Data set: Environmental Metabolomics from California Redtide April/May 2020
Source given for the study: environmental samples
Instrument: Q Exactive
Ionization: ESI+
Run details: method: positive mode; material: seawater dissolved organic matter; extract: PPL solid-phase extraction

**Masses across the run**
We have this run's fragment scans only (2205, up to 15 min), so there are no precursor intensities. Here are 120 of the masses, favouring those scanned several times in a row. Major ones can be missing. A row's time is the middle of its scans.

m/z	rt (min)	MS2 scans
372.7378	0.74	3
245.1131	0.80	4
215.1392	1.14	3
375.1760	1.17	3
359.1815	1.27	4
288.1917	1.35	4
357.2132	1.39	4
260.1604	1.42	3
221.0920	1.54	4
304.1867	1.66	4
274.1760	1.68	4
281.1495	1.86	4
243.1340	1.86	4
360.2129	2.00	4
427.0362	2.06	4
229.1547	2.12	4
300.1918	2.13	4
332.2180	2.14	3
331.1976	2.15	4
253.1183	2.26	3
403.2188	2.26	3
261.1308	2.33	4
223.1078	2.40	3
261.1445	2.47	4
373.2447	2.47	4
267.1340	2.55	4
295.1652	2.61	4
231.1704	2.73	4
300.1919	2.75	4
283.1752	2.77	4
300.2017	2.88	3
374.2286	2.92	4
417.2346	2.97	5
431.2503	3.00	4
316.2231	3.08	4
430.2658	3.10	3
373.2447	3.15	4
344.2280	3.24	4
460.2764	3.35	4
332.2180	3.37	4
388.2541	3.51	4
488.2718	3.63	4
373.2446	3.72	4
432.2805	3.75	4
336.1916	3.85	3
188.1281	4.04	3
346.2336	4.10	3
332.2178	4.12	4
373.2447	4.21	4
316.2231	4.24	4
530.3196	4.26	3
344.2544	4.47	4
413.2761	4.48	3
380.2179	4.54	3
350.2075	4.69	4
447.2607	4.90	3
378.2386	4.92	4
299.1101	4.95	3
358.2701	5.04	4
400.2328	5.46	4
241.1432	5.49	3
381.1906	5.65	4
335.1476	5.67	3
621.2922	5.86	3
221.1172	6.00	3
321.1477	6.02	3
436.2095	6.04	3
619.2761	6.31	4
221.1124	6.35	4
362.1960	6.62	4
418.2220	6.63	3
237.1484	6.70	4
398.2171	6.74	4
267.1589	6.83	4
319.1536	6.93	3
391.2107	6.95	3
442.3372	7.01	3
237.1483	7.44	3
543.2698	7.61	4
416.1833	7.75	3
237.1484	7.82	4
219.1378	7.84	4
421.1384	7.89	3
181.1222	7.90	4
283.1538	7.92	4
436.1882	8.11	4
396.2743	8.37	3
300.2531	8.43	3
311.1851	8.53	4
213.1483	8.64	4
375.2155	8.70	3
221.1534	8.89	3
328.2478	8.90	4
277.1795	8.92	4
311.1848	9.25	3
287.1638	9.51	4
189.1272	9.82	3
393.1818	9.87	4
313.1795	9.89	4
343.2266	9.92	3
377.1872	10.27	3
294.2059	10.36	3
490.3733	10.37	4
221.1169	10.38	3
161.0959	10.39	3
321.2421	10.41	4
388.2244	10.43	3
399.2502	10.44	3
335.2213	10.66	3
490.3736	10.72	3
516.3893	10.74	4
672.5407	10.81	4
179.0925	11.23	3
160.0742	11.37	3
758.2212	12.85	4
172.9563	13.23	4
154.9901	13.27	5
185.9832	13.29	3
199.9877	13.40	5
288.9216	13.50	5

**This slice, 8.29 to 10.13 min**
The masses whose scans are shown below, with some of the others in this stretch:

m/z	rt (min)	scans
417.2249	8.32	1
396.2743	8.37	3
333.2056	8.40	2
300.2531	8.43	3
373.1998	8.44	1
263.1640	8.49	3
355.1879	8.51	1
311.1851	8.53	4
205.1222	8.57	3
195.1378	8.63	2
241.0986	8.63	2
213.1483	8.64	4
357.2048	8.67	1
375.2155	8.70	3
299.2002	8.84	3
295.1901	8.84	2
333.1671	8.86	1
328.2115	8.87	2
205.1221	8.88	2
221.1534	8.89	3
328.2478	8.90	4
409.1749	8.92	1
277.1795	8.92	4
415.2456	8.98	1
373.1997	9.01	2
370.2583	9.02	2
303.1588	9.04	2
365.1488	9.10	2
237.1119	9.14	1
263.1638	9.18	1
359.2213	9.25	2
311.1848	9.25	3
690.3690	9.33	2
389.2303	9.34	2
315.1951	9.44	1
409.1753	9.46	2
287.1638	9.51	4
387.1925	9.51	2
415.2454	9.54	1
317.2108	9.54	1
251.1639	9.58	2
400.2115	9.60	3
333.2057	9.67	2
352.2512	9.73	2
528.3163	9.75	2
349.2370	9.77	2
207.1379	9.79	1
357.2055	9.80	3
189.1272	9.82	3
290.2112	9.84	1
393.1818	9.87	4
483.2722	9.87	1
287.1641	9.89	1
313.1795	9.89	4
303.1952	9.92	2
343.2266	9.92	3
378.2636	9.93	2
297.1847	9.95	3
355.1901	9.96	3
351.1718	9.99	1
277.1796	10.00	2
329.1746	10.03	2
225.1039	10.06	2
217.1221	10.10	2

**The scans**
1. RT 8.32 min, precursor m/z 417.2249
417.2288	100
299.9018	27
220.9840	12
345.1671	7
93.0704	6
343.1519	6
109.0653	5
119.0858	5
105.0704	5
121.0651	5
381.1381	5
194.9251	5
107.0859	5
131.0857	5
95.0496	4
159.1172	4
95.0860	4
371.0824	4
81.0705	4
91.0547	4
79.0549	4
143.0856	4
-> Small ions: 159.1172 C12H15+, 143.0856 C11H11+, 131.0857 C10H11+, 121.0651 C8H9O+, 119.0858 C9H11+, 109.0653 C7H9O+, 107.0859 C8H11+, 105.0704 C8H9+, 95.0860 C7H11+, 95.0496 C6H7O+, 93.0704 C7H9+, 91.0547 C7H7+, 81.0705 C6H9+, 79.0549 C6H7+.

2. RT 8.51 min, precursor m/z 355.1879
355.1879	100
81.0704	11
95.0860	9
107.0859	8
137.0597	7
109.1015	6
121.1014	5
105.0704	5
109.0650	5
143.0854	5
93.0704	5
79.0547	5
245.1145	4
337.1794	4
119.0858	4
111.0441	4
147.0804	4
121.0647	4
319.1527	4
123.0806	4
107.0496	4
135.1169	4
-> Best ion formula, uncertain: C20H28NaO4+.
Peak formulas, by exact mass: 79.0547 C6H7+ | 81.0704 C6H9+ | 93.0704 C7H9+ | 95.0860 C7H11+ | 105.0704 C8H9+ | 107.0496 C7H7O+ | 107.0859 C8H11+ | 109.0650 C7H9O+ | 109.1015 C8H13+ | 111.0441 C6H7O2+ | 119.0858 C9H11+ | 121.0647 C8H9O+ | 121.1014 C9H13+ | 123.0806 C8H11O+ | 135.1169 C10H15+ | 137.0597 C8H9O2+ | 143.0854 C11H11+ | 147.0804 C10H11O+ | 245.1145 C13H18NaO3+ | 355.1879 precursor

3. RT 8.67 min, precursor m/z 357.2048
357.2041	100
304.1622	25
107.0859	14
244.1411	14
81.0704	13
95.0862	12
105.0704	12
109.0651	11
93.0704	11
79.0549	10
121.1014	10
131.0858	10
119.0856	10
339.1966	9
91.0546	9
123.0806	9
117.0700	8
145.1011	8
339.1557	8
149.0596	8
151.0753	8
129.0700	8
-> Small ions: 145.1011 C11H13+, 131.0858 C10H11+, 129.0700 C10H9+, 123.0806 C8H11O+, 121.1014 C9H13+, 119.0856 C9H11+, 117.0700 C9H9+, 109.0651 C7H9O+, 107.0859 C8H11+, 105.0704 C8H9+, 95.0862 C7H11+, 93.0704 C7H9+, 91.0546 C7H7+, 81.0704 C6H9+, 79.0549 C6H7+. Often a marker: 91.0546 (benzyl or tropylium); isomers are possible.

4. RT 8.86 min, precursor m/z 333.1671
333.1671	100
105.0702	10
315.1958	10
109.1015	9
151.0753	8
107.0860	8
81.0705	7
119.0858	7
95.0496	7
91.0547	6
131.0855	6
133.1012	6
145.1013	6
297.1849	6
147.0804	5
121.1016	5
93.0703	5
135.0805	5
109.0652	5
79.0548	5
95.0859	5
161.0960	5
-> Small ions: 145.1013 C11H13+, 135.0805 C9H11O+, 133.1012 C10H13+, 131.0855 C10H11+, 121.1016 C9H13+, 119.0858 C9H11+, 109.1015 C8H13+, 109.0652 C7H9O+, 107.0860 C8H11+, 105.0702 C8H9+, 95.0859 C7H11+, 95.0496 C6H7O+, 93.0703 C7H9+, 91.0547 C7H7+, 81.0705 C6H9+, 79.0548 C6H7+. Often a marker: 91.0547 (benzyl or tropylium); isomers are possible.

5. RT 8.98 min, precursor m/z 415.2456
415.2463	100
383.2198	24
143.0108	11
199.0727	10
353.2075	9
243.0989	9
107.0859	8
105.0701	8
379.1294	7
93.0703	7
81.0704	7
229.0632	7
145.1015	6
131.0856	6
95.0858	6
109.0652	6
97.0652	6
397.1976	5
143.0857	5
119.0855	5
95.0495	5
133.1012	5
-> Ion C23H36NaO5+, likely [M+Na]+ of C23H36O5; structure open.
Peak formulas, by exact mass: 81.0704 C6H9+ | 93.0703 C7H9+ | 95.0495 C6H7O+ | 95.0858 C7H11+ | 97.0652 C6H9O+ | 105.0701 C8H9+ | 107.0859 C8H11+ | 109.0652 C7H9O+ | 119.0855 C9H11+ | 131.0856 C10H11+ | 133.1012 C10H13+ | 143.0108 C7H4NaO2+ | 143.0857 C11H11+ | 145.1015 C11H13+ | 199.0727 C11H12NaO2+ | 243.0989 C13H16NaO3+ | 383.2198 C22H32NaO4+ | 415.2463 precursor

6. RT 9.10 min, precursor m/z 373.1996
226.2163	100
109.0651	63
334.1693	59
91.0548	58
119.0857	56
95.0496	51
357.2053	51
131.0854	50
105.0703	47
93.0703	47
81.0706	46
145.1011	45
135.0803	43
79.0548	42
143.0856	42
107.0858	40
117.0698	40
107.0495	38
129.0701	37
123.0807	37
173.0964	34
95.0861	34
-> Best ion formula, uncertain: C22H29O5+. This scan alone may not settle the call.
Peak formulas, by exact mass: 79.0548 C6H7+ | 81.0706 C6H9+ | 91.0548 C7H7+ | 93.0703 C7H9+ | 95.0496 C6H7O+ | 95.0861 C7H11+ | 105.0703 C8H9+ | 107.0495 C7H7O+ | 107.0858 C8H11+ | 109.0651 C7H9O+ | 117.0698 C9H9+ | 119.0857 C9H11+ | 123.0807 C8H11O+ | 129.0701 C10H9+ | 131.0854 C10H11+ | 135.0803 C9H11O+ | 143.0856 C11H11+ | 145.1011 C11H13+ | 173.0964 C12H13O+

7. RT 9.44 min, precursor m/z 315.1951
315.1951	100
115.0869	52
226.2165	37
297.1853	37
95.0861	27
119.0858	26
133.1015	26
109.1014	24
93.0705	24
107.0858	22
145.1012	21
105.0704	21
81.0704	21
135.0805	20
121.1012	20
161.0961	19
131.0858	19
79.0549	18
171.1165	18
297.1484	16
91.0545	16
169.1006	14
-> Composition C20H27O3+; not identified further.
Peak formulas, by exact mass: 79.0549 C6H7+ | 81.0704 C6H9+ | 91.0545 C7H7+ | 93.0705 C7H9+ | 95.0861 C7H11+ | 105.0704 C8H9+ | 107.0858 C8H11+ | 109.1014 C8H13+ | 119.0858 C9H11+ | 121.1012 C9H13+ | 131.0858 C10H11+ | 133.1015 C10H13+ | 135.0805 C9H11O+ | 145.1012 C11H13+ | 161.0961 C11H13O+ | 169.1006 C13H13+ | 171.1165 C13H15+ | 297.1853 C20H25O2+ | 315.1951 precursor

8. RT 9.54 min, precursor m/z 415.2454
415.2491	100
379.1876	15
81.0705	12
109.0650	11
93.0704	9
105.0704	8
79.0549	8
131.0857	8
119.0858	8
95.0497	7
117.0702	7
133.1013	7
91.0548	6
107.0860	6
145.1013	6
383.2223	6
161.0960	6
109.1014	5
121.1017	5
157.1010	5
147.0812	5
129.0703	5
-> Small ions: 157.1010 C12H13+, 145.1013 C11H13+, 133.1013 C10H13+, 131.0857 C10H11+, 129.0703 C10H9+, 121.1017 C9H13+, 119.0858 C9H11+, 117.0702 C9H9+, 109.1014 C8H13+, 109.0650 C7H9O+, 107.0860 C8H11+, 105.0704 C8H9+, 95.0497 C6H7O+, 93.0704 C7H9+, 91.0548 C7H7+, 81.0705 C6H9+, 79.0549 C6H7+. Often a marker: 91.0548 (benzyl or tropylium); isomers are possible.

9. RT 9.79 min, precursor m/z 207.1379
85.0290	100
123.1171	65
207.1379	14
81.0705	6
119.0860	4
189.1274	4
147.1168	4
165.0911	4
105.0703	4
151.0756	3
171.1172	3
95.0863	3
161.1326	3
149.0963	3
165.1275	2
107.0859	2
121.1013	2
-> Composition C13H19O2+; not identified further.
Peak formulas, by exact mass: 81.0705 C6H9+ | 85.0290 C4H5O2+ | 119.0860 C9H11+ | 123.1171 C9H15+ | 147.1168 C11H15+ | 189.1274 C13H17O+ | 207.1379 precursor

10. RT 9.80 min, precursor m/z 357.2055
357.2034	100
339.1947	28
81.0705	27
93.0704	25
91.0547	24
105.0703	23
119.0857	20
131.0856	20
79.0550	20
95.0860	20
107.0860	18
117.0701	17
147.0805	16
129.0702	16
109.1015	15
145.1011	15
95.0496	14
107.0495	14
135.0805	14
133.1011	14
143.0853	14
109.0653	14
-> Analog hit: Gestoden | C#CC1(O)C=CC2C3CC=C4CC(=O)CCC4C3CCC21CC | [M+H]+ | delta +46.0055 | +CH2O2. Ion C22H29O4+, neutral C22H28O4. The formula is firmer than the structure.
Peak formulas, by exact mass: 79.0550 C6H7+ | 81.0705 C6H9+ | 91.0547 C7H7+ | 93.0704 C7H9+ | 95.0860 C7H11+ | 105.0703 C8H9+ | 107.0495 C7H7O+ | 107.0860 C8H11+ | 109.0653 C7H9O+ | 109.1015 C8H13+ | 117.0701 C9H9+ | 119.0857 C9H11+ | 129.0702 C10H9+ | 131.0856 C10H11+ | 133.1011 C10H13+ | 135.0805 C9H11O+ | 143.0853 C11H11+ | 145.1011 C11H13+ | 147.0805 C10H11O+ | 339.1947 C22H27O3+ | 357.2034 precursor

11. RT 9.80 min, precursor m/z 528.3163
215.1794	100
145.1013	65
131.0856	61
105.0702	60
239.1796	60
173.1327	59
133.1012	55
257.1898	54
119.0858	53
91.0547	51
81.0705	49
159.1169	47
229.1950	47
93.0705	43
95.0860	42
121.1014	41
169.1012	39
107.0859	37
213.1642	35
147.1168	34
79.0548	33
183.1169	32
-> Best ion formula, uncertain: C27H46NO9+.
Peak formulas, by exact mass: 79.0548 C6H7+ | 81.0705 C6H9+ | 91.0547 C7H7+ | 93.0705 C7H9+ | 95.0860 C7H11+ | 105.0702 C8H9+ | 107.0859 C8H11+ | 119.0858 C9H11+ | 121.1014 C9H13+ | 131.0856 C10H11+ | 133.1012 C10H13+ | 145.1013 C11H13+ | 147.1168 C11H15+ | 159.1169 C12H15+ | 169.1012 C13H13+ | 173.1327 C13H17+ | 183.1169 C14H15+ | 213.1642 C16H21+ | 215.1794 C16H23+ | 229.1950 C17H25+ | 239.1796 C18H23+ | 257.1898 C18H25O+

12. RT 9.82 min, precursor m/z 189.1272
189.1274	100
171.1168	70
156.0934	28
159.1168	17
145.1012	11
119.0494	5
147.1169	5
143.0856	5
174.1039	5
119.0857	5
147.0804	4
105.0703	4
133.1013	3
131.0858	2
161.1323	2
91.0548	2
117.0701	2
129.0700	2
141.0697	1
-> Composition C13H17O+; not identified further.
Peak formulas, by exact mass: 105.0703 C8H9+ | 119.0494 C8H7O+ | 119.0857 C9H11+ | 133.1013 C10H13+ | 143.0856 C11H11+ | 145.1012 C11H13+ | 147.0804 C10H11O+ | 147.1169 C11H15+ | 156.0934 C12H12+• | 159.1168 C12H15+ | 171.1168 C13H15+ | 189.1274 precursor

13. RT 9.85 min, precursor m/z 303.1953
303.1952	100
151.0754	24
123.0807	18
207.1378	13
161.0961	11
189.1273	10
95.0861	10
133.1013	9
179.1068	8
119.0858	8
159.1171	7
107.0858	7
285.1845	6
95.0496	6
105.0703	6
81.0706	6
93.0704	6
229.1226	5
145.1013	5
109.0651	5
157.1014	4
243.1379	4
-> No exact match. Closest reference: FA 18:4+1O, CCC=CCC1C(=O)C=CC1CCCCCCCC(=O)O ([M+H-H2O]+ 275.2006), shifted by +27.9949 (+CO). Ion formula C19H27O3+. Treat the relationship as a lead only.
Peak formulas, by exact mass: 81.0706 C6H9+ | 93.0704 C7H9+ | 95.0496 C6H7O+ | 95.0861 C7H11+ | 105.0703 C8H9+ | 107.0858 C8H11+ | 109.0651 C7H9O+ | 119.0858 C9H11+ | 123.0807 C8H11O+ | 133.1013 C10H13+ | 145.1013 C11H13+ | 151.0754 C9H11O2+ | 157.1014 C12H13+ | 159.1171 C12H15+ | 161.0961 C11H13O+ | 179.1068 C11H15O2+ | 189.1273 C13H17O+ | 207.1378 C13H19O2+ | 229.1226 C15H17O2+ | 285.1845 C19H25O2+ | 303.1952 precursor

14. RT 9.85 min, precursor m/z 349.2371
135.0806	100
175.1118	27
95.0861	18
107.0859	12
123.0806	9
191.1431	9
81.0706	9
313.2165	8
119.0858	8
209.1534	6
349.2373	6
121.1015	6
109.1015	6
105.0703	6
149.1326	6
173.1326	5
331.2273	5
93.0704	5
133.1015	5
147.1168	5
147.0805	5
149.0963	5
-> Ion C21H33O4+, likely [M+H]+ of C21H32O4; structure open.
Peak formulas, by exact mass: 81.0706 C6H9+ | 93.0704 C7H9+ | 95.0861 C7H11+ | 105.0703 C8H9+ | 107.0859 C8H11+ | 109.1015 C8H13+ | 119.0858 C9H11+ | 121.1015 C9H13+ | 123.0806 C8H11O+ | 133.1015 C10H13+ | 135.0806 C9H11O+ | 147.0805 C10H11O+ | 147.1168 C11H15+ | 149.0963 C10H13O+ | 149.1326 C11H17+ | 173.1326 C13H17+ | 175.1118 C12H15O+ | 191.1431 C13H19O+ | 209.1534 C13H21O2+ | 313.2165 C21H29O2+ | 331.2273 C21H31O3+ | 349.2373 precursor

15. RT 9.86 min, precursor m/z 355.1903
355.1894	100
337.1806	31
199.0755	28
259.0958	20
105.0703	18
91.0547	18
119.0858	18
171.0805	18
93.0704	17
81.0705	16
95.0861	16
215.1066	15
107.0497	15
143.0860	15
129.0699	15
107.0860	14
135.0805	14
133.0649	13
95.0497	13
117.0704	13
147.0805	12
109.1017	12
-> Composition C22H27O4+; not identified further.
Peak formulas, by exact mass: 81.0705 C6H9+ | 91.0547 C7H7+ | 93.0704 C7H9+ | 95.0497 C6H7O+ | 95.0861 C7H11+ | 105.0703 C8H9+ | 107.0497 C7H7O+ | 107.0860 C8H11+ | 109.1017 C8H13+ | 117.0704 C9H9+ | 119.0858 C9H11+ | 129.0699 C10H9+ | 133.0649 C9H9O+ | 135.0805 C9H11O+ | 143.0860 C11H11+ | 147.0805 C10H11O+ | 171.0805 C12H11O+ | 199.0755 C13H11O2+ | 215.1066 C14H15O2+ | 337.1806 C22H25O3+ | 355.1894 precursor

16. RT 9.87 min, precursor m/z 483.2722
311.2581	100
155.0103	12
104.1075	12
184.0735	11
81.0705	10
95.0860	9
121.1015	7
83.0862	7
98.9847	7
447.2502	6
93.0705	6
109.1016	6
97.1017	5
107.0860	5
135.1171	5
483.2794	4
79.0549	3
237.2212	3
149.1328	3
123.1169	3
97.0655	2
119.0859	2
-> Ion C22H44O9P+, likely [M+H]+ of C22H43O9P; structure open. Class: Glycerophospholipids.
Peak formulas, by exact mass: 81.0705 C6H9+ | 83.0862 C6H11+ | 93.0705 C7H9+ | 95.0860 C7H11+ | 97.1017 C7H13+ | 98.9847 H4O4P+ | 107.0860 C8H11+ | 109.1016 C8H13+ | 121.1015 C9H13+ | 135.1171 C10H15+ | 155.0103 C3H8O5P+ | 311.2581 C19H35O3+ | 447.2502 C22H40O7P+

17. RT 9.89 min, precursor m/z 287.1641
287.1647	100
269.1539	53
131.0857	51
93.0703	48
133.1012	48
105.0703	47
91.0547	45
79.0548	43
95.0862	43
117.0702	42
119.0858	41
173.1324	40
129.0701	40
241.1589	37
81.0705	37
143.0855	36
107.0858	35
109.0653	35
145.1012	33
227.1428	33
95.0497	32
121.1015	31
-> Composition C18H23O3+; not identified further.
Peak formulas, by exact mass: 79.0548 C6H7+ | 81.0705 C6H9+ | 91.0547 C7H7+ | 93.0703 C7H9+ | 95.0497 C6H7O+ | 95.0862 C7H11+ | 105.0703 C8H9+ | 107.0858 C8H11+ | 109.0653 C7H9O+ | 117.0702 C9H9+ | 119.0858 C9H11+ | 121.1015 C9H13+ | 129.0701 C10H9+ | 131.0857 C10H11+ | 133.1012 C10H13+ | 143.0855 C11H11+ | 145.1012 C11H13+ | 173.1324 C13H17+ | 227.1428 C16H19O+ | 241.1589 C17H21O+ | 269.1539 C18H21O2+ | 287.1647 precursor

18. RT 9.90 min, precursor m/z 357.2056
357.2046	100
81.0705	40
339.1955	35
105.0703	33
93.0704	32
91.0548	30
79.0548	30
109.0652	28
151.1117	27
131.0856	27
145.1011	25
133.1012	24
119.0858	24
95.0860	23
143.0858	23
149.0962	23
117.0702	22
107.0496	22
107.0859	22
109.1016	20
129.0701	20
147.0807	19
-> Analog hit: Plomestane | C#CCC12CCC(=O)C=C1CCC1C3CCC(=O)C3(C)CCC12 | [M+H]+ | delta +46.0055 | +CH2O2. That gives C22H28O4 ([M+H]+). Treat the relationship as a lead only.
Peak formulas, by exact mass: 79.0548 C6H7+ | 81.0705 C6H9+ | 91.0548 C7H7+ | 93.0704 C7H9+ | 95.0860 C7H11+ | 105.0703 C8H9+ | 107.0496 C7H7O+ | 107.0859 C8H11+ | 109.0652 C7H9O+ | 117.0702 C9H9+ | 119.0858 C9H11+ | 129.0701 C10H9+ | 131.0856 C10H11+ | 133.1012 C10H13+ | 143.0858 C11H11+ | 145.1011 C11H13+ | 147.0807 C10H11O+ | 149.0962 C10H13O+ | 339.1955 C22H27O3+ | 357.2046 precursor

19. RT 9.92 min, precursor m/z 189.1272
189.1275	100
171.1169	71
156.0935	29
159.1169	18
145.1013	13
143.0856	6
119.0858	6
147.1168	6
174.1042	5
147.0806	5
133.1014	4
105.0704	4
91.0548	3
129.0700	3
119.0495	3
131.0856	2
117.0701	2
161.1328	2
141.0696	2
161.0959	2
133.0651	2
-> Composition C13H17O+; not identified further.
Peak formulas, by exact mass: 105.0704 C8H9+ | 119.0858 C9H11+ | 133.1014 C10H13+ | 143.0856 C11H11+ | 145.1013 C11H13+ | 147.0806 C10H11O+ | 147.1168 C11H15+ | 156.0935 C12H12+• | 159.1169 C12H15+ | 171.1169 C13H15+ | 189.1275 precursor

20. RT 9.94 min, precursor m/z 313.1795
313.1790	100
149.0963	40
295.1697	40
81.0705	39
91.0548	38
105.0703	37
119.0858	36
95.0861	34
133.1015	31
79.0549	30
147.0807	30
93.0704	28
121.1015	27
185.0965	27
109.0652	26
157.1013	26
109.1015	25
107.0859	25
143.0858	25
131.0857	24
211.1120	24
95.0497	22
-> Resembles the [M+H]+ spectrum of Plomestane (C#CCC12CCC(=O)C=C1CCC1C3CCC(=O)C3(C)CCC12, m/z 311.2006); the precursor differs by +O -CH2. Formula C20H24O3, [M+H]+. The formula is firmer than the structure.
Peak formulas, by exact mass: 79.0549 C6H7+ | 81.0705 C6H9+ | 91.0548 C7H7+ | 93.0704 C7H9+ | 95.0497 C6H7O+ | 95.0861 C7H11+ | 105.0703 C8H9+ | 107.0859 C8H11+ | 109.0652 C7H9O+ | 119.0858 C9H11+ | 121.1015 C9H13+ | 131.0857 C10H11+ | 133.1015 C10H13+ | 143.0858 C11H11+ | 147.0807 C10H11O+ | 149.0963 C10H13O+ | 157.1013 C12H13+ | 185.0965 C13H13O+ | 295.1697 C20H23O2+ | 313.1790 precursor

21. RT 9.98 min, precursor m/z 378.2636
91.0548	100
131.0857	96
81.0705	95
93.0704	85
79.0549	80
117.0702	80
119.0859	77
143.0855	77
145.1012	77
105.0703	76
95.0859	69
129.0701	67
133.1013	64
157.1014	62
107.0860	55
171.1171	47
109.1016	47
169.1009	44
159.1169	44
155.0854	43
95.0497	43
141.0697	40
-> Composition C22H36NO4+; not identified further.
Peak formulas, by exact mass: 79.0549 C6H7+ | 81.0705 C6H9+ | 91.0548 C7H7+ | 93.0704 C7H9+ | 95.0497 C6H7O+ | 95.0859 C7H11+ | 105.0703 C8H9+ | 107.0860 C8H11+ | 109.1016 C8H13+ | 117.0702 C9H9+ | 119.0859 C9H11+ | 129.0701 C10H9+ | 131.0857 C10H11+ | 133.1013 C10H13+ | 141.0697 C11H9+ | 143.0855 C11H11+ | 145.1012 C11H13+ | 155.0854 C12H11+ | 157.1014 C12H13+ | 159.1169 C12H15+ | 169.1009 C13H13+ | 171.1171 C13H15+

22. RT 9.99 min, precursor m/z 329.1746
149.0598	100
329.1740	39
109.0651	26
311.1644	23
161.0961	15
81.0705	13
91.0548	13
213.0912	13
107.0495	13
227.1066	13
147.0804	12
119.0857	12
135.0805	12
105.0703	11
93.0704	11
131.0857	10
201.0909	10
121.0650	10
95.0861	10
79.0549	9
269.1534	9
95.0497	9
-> Composition C20H25O4+; not identified further.
Peak formulas, by exact mass: 79.0549 C6H7+ | 81.0705 C6H9+ | 91.0548 C7H7+ | 93.0704 C7H9+ | 95.0497 C6H7O+ | 95.0861 C7H11+ | 105.0703 C8H9+ | 107.0495 C7H7O+ | 109.0651 C7H9O+ | 119.0857 C9H11+ | 121.0650 C8H9O+ | 131.0857 C10H11+ | 135.0805 C9H11O+ | 147.0804 C10H11O+ | 149.0598 C9H9O2+ | 161.0961 C11H13O+ | 201.0909 C13H13O2+ | 213.0912 C14H13O2+ | 227.1066 C15H15O2+ | 269.1534 C18H21O2+ | 311.1644 C20H23O3+ | 329.1740 precursor

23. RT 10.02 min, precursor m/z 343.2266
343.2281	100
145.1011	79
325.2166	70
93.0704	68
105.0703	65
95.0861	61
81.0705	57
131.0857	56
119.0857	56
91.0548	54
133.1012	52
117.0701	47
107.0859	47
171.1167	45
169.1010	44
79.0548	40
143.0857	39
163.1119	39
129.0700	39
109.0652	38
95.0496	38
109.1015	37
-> Composition C22H31O3+; not identified further.
Peak formulas, by exact mass: 79.0548 C6H7+ | 81.0705 C6H9+ | 91.0548 C7H7+ | 93.0704 C7H9+ | 95.0496 C6H7O+ | 95.0861 C7H11+ | 105.0703 C8H9+ | 107.0859 C8H11+ | 109.0652 C7H9O+ | 109.1015 C8H13+ | 117.0701 C9H9+ | 119.0857 C9H11+ | 129.0700 C10H9+ | 131.0857 C10H11+ | 133.1012 C10H13+ | 143.0857 C11H11+ | 145.1011 C11H13+ | 163.1119 C11H15O+ | 169.1010 C13H13+ | 171.1167 C13H15+ | 325.2166 C22H29O2+ | 343.2281 precursor

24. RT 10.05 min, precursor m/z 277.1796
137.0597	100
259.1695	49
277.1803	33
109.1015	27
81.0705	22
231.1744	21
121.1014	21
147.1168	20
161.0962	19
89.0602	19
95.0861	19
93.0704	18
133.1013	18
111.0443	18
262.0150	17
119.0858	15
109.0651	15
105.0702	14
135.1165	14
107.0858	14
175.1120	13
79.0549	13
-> Composition C17H25O3+; not identified further.
Peak formulas, by exact mass: 79.0549 C6H7+ | 81.0705 C6H9+ | 93.0704 C7H9+ | 95.0861 C7H11+ | 105.0702 C8H9+ | 107.0858 C8H11+ | 109.0651 C7H9O+ | 109.1015 C8H13+ | 111.0443 C6H7O2+ | 119.0858 C9H11+ | 121.1014 C9H13+ | 133.1013 C10H13+ | 135.1165 C10H15+ | 137.0597 C8H9O2+ | 147.1168 C11H15+ | 161.0962 C11H13O+ | 175.1120 C12H15O+ | 231.1744 C16H23O+ | 259.1695 C17H23O2+ | 277.1803 precursor

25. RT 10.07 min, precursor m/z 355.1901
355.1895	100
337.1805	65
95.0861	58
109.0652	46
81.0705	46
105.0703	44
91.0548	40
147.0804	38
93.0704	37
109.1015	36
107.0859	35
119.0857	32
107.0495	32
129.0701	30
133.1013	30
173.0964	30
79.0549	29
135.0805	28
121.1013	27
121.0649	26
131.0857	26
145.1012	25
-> Composition C22H27O4+; not identified further.
Peak formulas, by exact mass: 79.0549 C6H7+ | 81.0705 C6H9+ | 91.0548 C7H7+ | 93.0704 C7H9+ | 95.0861 C7H11+ | 105.0703 C8H9+ | 107.0495 C7H7O+ | 107.0859 C8H11+ | 109.0652 C7H9O+ | 109.1015 C8H13+ | 119.0857 C9H11+ | 121.0649 C8H9O+ | 121.1013 C9H13+ | 129.0701 C10H9+ | 131.0857 C10H11+ | 133.1013 C10H13+ | 135.0805 C9H11O+ | 145.1012 C11H13+ | 147.0804 C10H11O+ | 173.0964 C12H13O+ | 337.1805 C22H25O3+ | 355.1895 precursor

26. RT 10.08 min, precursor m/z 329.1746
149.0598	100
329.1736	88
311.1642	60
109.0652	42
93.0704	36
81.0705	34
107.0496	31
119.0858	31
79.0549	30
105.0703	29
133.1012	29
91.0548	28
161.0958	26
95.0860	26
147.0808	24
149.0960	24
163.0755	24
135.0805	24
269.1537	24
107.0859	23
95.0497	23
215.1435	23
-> Composition C20H25O4+; not identified further.
Peak formulas, by exact mass: 79.0549 C6H7+ | 81.0705 C6H9+ | 91.0548 C7H7+ | 93.0704 C7H9+ | 95.0497 C6H7O+ | 95.0860 C7H11+ | 105.0703 C8H9+ | 107.0496 C7H7O+ | 107.0859 C8H11+ | 109.0652 C7H9O+ | 119.0858 C9H11+ | 133.1012 C10H13+ | 135.0805 C9H11O+ | 147.0808 C10H11O+ | 149.0598 C9H9O2+ | 149.0960 C10H13O+ | 161.0958 C11H13O+ | 163.0755 C10H11O2+ | 215.1435 C15H19O+ | 269.1537 C18H21O2+ | 311.1642 C20H23O3+ | 329.1736 precursor

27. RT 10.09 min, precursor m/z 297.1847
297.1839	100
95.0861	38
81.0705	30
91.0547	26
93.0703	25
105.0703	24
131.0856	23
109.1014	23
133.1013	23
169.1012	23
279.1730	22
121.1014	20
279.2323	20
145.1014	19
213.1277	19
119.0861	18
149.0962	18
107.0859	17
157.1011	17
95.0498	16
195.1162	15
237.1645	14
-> Composition C20H25O2+; not identified further.
Peak formulas, by exact mass: 81.0705 C6H9+ | 91.0547 C7H7+ | 93.0703 C7H9+ | 95.0498 C6H7O+ | 95.0861 C7H11+ | 105.0703 C8H9+ | 107.0859 C8H11+ | 109.1014 C8H13+ | 119.0861 C9H11+ | 121.1014 C9H13+ | 131.0856 C10H11+ | 133.1013 C10H13+ | 145.1014 C11H13+ | 149.0962 C10H13O+ | 157.1011 C12H13+ | 169.1012 C13H13+ | 195.1162 C15H15+ | 213.1277 C15H17O+ | 237.1645 C18H21+ | 297.1839 precursor

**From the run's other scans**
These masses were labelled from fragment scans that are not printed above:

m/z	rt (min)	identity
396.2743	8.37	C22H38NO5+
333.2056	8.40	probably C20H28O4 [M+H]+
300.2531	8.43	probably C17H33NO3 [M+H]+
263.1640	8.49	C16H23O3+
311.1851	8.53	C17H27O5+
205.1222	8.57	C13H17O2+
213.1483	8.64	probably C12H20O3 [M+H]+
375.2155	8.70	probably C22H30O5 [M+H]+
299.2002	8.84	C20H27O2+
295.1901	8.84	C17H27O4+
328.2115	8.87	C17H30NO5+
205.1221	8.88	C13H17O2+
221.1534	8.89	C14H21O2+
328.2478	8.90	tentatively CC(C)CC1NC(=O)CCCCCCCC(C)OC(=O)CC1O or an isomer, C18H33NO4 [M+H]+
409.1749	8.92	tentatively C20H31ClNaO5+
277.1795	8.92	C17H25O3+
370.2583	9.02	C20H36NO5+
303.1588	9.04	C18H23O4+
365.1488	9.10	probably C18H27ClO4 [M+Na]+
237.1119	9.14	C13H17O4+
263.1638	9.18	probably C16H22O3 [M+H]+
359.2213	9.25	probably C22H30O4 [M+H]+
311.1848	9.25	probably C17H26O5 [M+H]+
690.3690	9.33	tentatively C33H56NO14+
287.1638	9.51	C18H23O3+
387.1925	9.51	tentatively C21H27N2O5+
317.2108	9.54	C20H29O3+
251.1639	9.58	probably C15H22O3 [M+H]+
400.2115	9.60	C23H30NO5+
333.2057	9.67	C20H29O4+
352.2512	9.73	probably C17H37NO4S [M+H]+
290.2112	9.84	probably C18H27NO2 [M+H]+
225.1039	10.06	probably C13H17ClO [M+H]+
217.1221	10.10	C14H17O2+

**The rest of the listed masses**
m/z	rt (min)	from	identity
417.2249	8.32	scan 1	unlabelled
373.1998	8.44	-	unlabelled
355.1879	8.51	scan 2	tentatively C20H28NaO4+
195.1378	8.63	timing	probably [M+H-H2O]+ of the molecule that gives 213.1483 (C12H20O3)
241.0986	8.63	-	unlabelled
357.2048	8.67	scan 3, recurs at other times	unlabelled (perhaps background, or a peak's tail)
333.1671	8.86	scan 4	unlabelled
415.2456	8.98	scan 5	probably C23H36O5 [M+Na]+
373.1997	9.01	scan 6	tentatively C22H29O5+
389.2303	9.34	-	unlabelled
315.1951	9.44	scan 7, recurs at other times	C20H27O3+ (perhaps background, or a peak's tail)
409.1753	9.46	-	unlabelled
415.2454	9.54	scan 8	unlabelled
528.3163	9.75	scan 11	tentatively C27H46NO9+
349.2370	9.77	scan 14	probably C21H32O4 [M+H]+
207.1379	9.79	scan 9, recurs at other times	C13H19O2+ (perhaps background, or a peak's tail)
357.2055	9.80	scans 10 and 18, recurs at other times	probably C22H28O4 [M+H]+ (perhaps background, or a peak's tail)
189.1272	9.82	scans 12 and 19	C13H17O+
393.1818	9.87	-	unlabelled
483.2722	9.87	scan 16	probably C22H43O9P [M+H]+
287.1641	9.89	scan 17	C18H23O3+
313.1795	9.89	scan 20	probably C20H24O3 [M+H]+
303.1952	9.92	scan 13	C19H27O3+
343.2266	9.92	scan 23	C22H31O3+
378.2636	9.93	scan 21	C22H36NO4+
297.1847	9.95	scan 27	C20H25O2+
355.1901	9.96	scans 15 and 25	C22H27O4+
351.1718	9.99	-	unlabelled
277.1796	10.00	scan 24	C17H25O3+
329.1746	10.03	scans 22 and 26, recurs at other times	C20H25O4+ (perhaps background, or a peak's tail)

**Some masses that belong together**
- At 8.64 min, 2 masses probably come from one molecule, C12H20O3: 213.1483 [M+H]+ and 195.1378 [M+H-H2O]+.